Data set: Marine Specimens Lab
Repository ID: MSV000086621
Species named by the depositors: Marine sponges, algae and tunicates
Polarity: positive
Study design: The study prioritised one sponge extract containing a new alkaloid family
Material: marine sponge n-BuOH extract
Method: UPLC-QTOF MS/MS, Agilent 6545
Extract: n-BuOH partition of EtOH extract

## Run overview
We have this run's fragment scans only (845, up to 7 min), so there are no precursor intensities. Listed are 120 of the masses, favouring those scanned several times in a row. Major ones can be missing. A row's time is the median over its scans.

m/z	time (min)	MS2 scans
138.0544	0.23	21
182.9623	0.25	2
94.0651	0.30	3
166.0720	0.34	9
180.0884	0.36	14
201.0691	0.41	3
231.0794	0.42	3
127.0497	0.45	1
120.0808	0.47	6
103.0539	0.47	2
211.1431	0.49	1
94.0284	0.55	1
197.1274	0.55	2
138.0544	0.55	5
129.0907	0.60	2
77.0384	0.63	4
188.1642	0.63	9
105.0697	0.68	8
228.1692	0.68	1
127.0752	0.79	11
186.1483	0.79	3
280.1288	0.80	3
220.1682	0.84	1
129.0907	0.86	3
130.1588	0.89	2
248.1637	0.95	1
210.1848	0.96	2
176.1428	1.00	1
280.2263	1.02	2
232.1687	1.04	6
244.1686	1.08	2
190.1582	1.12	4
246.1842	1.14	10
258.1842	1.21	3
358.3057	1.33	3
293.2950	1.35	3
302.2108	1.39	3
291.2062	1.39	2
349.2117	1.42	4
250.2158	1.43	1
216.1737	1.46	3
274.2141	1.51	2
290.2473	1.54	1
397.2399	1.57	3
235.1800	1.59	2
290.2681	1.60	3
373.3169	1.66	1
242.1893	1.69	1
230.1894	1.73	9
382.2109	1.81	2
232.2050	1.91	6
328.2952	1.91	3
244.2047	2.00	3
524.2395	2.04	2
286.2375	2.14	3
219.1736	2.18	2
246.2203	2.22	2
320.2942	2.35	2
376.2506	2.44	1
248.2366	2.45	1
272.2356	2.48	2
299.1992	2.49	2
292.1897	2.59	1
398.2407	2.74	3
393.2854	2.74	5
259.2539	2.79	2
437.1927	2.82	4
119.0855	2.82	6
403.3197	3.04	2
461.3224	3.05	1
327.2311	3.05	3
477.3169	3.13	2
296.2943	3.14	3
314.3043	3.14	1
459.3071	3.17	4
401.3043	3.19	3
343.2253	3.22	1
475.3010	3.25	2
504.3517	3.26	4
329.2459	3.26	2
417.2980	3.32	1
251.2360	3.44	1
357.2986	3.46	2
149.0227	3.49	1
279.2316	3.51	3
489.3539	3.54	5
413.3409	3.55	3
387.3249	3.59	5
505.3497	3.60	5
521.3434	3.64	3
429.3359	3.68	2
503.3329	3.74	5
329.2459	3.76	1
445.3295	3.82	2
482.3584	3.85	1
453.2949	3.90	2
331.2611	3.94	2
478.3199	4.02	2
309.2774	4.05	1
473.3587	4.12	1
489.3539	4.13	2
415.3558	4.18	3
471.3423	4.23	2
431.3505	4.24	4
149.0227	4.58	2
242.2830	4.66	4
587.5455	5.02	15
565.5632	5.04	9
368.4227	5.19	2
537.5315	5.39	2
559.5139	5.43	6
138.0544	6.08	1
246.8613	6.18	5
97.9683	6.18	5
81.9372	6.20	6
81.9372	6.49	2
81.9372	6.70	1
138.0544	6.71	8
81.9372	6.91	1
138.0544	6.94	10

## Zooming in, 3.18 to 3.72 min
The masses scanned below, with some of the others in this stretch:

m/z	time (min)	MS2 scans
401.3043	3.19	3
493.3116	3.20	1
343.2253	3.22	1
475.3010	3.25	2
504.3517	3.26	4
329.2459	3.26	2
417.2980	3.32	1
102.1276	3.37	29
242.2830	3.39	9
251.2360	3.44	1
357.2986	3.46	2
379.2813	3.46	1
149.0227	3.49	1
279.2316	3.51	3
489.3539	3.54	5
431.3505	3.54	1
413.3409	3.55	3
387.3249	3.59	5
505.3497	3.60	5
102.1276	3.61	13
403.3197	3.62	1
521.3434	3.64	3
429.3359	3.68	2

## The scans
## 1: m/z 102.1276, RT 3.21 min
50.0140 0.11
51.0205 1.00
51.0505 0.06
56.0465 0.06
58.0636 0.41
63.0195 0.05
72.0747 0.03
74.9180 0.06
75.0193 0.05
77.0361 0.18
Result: The ion is C6H16N+. A better scan would help confirm this. Much of the strong signal is not assigned to this ion.

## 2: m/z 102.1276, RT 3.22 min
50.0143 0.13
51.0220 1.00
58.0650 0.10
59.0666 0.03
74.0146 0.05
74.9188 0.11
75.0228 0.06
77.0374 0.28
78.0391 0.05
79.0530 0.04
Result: The ion is C6H16N+. A better scan would help confirm this.

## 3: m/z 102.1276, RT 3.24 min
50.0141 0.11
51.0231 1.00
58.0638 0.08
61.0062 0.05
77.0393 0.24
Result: The ion is C6H16N+.

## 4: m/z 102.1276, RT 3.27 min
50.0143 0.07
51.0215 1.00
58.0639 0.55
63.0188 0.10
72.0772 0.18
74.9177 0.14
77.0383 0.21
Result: Likely formula C6H15N ([M+H]+, ion C6H16N+).

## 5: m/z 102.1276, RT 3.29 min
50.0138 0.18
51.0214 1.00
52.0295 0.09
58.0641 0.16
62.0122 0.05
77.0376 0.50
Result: Likely formula C6H15N ([M+H]+, ion C6H16N+).

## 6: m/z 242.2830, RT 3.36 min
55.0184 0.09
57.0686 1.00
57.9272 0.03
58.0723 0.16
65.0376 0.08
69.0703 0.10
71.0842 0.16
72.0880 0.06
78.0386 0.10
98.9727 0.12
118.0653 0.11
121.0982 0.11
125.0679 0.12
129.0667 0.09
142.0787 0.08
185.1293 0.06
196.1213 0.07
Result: The ion is C16H36N+. Confidence 1.00. Likely class: Organonitrogen compounds.
Fragment ions: 57.0686 C4H9+; 69.0703 C5H9+; 71.0842 C5H11+

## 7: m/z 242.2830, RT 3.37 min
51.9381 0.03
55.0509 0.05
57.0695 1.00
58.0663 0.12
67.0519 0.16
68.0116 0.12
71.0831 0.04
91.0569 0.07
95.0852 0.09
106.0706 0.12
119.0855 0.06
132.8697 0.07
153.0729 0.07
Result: The ion is C16H36N+. Confidence 0.99. Likely class: Organonitrogen compounds.
Fragment ions: 57.0695 C4H9+; 58.0663 C3H8N+

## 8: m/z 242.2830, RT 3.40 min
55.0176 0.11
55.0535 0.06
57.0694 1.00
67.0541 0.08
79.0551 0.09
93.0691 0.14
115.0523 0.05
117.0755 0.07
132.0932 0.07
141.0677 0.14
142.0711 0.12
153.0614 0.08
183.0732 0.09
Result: The ion is C16H36N+. Confidence 0.96. Likely class: Organonitrogen compounds.
Fragment ions: 55.0535 C4H7+; 57.0694 C4H9+

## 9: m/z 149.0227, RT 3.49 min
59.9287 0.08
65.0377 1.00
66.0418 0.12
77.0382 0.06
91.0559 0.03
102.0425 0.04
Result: The ion is C8H5O3+. Confidence 0.98.
Fragment ions: 65.0377 C5H5+ (C3O3 lost); 77.0382 C6H5+ (C2O3 lost)

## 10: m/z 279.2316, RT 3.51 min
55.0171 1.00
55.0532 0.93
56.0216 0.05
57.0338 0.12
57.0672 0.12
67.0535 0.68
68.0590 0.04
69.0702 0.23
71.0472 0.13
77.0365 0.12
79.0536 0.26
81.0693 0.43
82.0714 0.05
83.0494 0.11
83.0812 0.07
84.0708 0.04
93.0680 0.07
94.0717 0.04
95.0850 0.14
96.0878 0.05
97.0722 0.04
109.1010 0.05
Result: The ion is C18H31O2+. Confidence 1.00.
Fragment ions: 55.0171 C3H3O+; 55.0532 C4H7+; 57.0338 C3H5O+; 67.0535 C5H7+; 69.0702 C5H9+; 79.0536 C6H7+; 81.0693 C6H9+; 83.0494 C5H7O+; 95.0850 C7H11+; 109.1010 C8H13+

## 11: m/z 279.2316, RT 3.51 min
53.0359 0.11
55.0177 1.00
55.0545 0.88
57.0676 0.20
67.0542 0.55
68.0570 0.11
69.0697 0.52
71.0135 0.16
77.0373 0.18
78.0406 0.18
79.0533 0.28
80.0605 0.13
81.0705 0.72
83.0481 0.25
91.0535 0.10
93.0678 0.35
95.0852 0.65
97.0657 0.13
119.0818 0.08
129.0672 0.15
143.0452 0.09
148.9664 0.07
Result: The ion is C18H31O2+. Confidence 1.00.
Fragment ions: 55.0177 C3H3O+; 55.0545 C4H7+; 67.0542 C5H7+; 69.0697 C5H9+; 71.0135 C3H3O2+; 77.0373 C6H5+; 79.0533 C6H7+; 81.0705 C6H9+; 83.0481 C5H7O+; 91.0535 C7H7+; 95.0852 C7H11+; 97.0657 C6H9O+

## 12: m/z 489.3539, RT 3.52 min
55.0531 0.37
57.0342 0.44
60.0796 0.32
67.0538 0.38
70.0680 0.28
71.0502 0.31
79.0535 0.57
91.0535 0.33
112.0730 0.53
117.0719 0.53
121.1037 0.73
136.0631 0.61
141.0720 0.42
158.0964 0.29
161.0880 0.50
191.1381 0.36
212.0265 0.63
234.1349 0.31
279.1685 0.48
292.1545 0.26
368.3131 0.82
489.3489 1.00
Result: By mass alone: 158.0964 C11H12N+, 71.0502 C4H7O+, 60.0796 C3H10N+, 57.0342 C3H5O+, 55.0531 C4H7+.

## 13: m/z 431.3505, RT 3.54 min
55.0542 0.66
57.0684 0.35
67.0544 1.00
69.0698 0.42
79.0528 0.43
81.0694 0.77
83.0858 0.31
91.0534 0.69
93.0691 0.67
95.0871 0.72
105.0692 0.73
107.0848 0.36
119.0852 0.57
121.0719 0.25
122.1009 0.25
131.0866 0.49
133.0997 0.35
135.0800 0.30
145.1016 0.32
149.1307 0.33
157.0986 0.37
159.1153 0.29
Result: Ion formula probably C28H47O3+. Confidence 0.78.
Fragment ions: 55.0542 C4H7+; 57.0684 C4H9+; 67.0544 C5H7+; 69.0698 C5H9+; 79.0528 C6H7+; 81.0694 C6H9+; 83.0858 C6H11+; 91.0534 C7H7+; 93.0691 C7H9+; 105.0692 C8H9+; 107.0848 C8H11+; 119.0852 C9H11+; 131.0866 C10H11+; 133.0997 C10H13+; 135.0800 C9H11O+; 145.1016 C11H13+; 159.1153 C12H15+

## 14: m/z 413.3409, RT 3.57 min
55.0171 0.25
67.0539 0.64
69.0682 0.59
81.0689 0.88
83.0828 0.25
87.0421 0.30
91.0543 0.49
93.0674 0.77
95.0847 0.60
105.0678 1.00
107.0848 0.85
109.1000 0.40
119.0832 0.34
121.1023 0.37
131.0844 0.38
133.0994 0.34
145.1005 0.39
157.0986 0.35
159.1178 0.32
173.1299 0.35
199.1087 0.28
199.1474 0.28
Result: Ion formula probably C28H45O2+. Confidence 0.69.
Candidates for C28H44O2 [M+H]+, with the chance of each: 49% 1alpha-hydroxyvitamin D2, C=C1C(=CC=C2CCCC3(C)C2CCC3C(C)C=CC(C)C(C)C)CC(O)CC1O; 51% not listed
Fragment ions: 55.0171 C3H3O+; 67.0539 C5H7+; 81.0689 C6H9+; 91.0543 C7H7+; 95.0847 C7H11+; 107.0848 C8H11+; 109.1000 C8H13+; 121.1023 C9H13+; 131.0844 C10H11+; 145.1005 C11H13+; 159.1178 C12H15+; 199.1474 C15H19+

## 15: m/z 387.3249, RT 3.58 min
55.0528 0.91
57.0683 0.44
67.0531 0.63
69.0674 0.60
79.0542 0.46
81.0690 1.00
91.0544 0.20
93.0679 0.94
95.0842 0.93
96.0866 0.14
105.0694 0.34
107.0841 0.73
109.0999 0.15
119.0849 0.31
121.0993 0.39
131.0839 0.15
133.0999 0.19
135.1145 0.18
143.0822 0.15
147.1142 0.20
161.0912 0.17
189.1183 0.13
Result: The ion is C26H43O2+. Confidence 0.99.
Fragment ions: 55.0528 C4H7+; 57.0683 C4H9+; 67.0531 C5H7+; 79.0542 C6H7+; 81.0690 C6H9+; 91.0544 C7H7+; 95.0842 C7H11+; 105.0694 C8H9+; 107.0841 C8H11+; 109.0999 C8H13+; 119.0849 C9H11+; 131.0839 C10H11+; 133.0999 C10H13+

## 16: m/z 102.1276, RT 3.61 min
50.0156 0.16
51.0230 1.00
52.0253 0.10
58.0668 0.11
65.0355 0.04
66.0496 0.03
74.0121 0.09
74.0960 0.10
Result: Likely formula C6H15N ([M+H]+, ion C6H16N+).

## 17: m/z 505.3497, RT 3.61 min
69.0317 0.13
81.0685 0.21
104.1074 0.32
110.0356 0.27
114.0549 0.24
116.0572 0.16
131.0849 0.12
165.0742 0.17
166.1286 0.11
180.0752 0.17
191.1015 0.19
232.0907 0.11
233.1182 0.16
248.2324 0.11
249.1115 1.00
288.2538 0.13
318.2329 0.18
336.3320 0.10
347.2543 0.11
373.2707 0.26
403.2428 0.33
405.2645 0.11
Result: By mass alone: 114.0549 C5H8NO2+, 104.1074 C5H14NO+. Commonly read as 104.1074 (choline), though other structures fit.

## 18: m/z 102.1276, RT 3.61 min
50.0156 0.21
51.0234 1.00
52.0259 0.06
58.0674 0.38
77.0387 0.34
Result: The ion is C6H16N+.

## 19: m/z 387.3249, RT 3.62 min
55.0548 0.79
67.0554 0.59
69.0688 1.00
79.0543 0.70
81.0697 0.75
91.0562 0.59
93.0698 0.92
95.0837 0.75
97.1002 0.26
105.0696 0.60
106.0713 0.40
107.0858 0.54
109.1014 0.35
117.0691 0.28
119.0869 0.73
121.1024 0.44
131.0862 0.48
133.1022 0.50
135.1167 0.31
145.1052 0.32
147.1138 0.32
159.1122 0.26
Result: The ion is C26H43O2+. Confidence 0.99.
Fragment ions: 55.0548 C4H7+; 67.0554 C5H7+; 69.0688 C5H9+; 79.0543 C6H7+; 81.0697 C6H9+; 93.0698 C7H9+; 97.1002 C7H13+; 105.0696 C8H9+; 107.0858 C8H11+; 109.1014 C8H13+; 117.0691 C9H9+; 121.1024 C9H13+; 131.0862 C10H11+; 133.1022 C10H13+; 135.1167 C10H15+

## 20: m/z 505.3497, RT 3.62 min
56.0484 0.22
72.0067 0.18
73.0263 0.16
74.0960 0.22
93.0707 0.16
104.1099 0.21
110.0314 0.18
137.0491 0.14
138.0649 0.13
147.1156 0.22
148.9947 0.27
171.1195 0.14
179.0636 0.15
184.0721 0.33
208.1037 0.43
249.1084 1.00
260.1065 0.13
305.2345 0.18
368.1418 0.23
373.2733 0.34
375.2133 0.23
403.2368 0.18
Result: By mass alone: 93.0707 C7H9+, 74.0960 C4H12N+, 72.0067 C2H2NO2+, 56.0484 C3H6N+.

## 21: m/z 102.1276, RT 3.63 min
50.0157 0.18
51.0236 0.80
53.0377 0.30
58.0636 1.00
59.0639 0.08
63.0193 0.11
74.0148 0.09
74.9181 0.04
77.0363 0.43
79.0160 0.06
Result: Likely formula C6H15N ([M+H]+, ion C6H16N+).

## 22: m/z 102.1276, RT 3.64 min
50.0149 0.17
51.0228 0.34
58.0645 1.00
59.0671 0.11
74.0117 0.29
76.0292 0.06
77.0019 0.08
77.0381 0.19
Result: Likely Triethylamine, CCN(CC)CC (C6H15N, [M+H]+).

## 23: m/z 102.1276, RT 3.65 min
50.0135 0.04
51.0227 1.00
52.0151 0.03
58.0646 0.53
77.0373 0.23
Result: Likely formula C6H15N ([M+H]+, ion C6H16N+).

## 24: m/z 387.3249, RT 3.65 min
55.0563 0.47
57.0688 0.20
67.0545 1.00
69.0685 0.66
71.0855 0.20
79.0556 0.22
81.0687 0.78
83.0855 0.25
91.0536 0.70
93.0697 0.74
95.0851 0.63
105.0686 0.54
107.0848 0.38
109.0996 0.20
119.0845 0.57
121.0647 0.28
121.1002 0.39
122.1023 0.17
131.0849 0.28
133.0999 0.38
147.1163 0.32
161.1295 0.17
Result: The ion is C26H43O2+. Confidence 0.99.
Fragment ions: 57.0688 C4H9+; 67.0545 C5H7+; 69.0685 C5H9+; 71.0855 C5H11+; 79.0556 C6H7+; 81.0687 C6H9+; 83.0855 C6H11+; 91.0536 C7H7+; 93.0697 C7H9+; 95.0851 C7H11+; 105.0686 C8H9+; 107.0848 C8H11+; 109.0996 C8H13+; 119.0845 C9H11+; 121.0647 C8H9O+; 121.1002 C9H13+; 131.0849 C10H11+; 133.0999 C10H13+; 147.1163 C11H15+

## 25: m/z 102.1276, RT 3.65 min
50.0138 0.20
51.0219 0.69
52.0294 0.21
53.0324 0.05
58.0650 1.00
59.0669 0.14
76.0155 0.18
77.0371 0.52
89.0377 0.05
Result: Likely formula C6H15N ([M+H]+, ion C6H16N+).

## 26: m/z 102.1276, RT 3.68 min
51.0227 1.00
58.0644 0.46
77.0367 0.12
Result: Likely formula C6H15N ([M+H]+, ion C6H16N+).

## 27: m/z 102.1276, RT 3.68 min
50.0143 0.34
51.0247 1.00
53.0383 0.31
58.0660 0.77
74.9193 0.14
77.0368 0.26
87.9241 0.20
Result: The ion is C6H16N+. A better scan would help confirm this. Much of the strong signal is not assigned to this ion.

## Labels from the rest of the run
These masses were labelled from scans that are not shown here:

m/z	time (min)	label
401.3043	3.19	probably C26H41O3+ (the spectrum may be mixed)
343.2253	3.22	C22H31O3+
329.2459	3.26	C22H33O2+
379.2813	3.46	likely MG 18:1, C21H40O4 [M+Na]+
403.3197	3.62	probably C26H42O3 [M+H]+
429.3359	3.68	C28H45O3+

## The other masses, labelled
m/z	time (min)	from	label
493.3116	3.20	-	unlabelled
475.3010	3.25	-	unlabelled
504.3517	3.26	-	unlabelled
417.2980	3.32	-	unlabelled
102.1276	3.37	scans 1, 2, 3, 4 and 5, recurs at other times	probably C6H15N [M+H]+ (perhaps background, or a peak's tail)
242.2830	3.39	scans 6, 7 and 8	C16H36N+
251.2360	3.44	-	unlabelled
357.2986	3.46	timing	probably [M+H]+ of the molecule that gives 379.2813 (likely MG 18:1)
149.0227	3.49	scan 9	C8H5O3+
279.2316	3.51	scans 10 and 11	C18H31O2+
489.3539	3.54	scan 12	unlabelled
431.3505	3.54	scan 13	tentatively C28H47O3+
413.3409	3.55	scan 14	tentatively C28H45O2+
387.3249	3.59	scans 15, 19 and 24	C26H43O2+
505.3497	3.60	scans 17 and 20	unlabelled
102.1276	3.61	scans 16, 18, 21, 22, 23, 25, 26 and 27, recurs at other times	likely Triethylamine, C6H15N [M+H]+, usually a lab contaminant (perhaps background, or a peak's tail)
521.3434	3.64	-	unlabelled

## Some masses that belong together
- At 3.46 min, 2 masses probably come from one molecule, likely MG 18:1 (C21H40O4): 379.2813 [M+Na]+ and 357.2986 [M+H]+.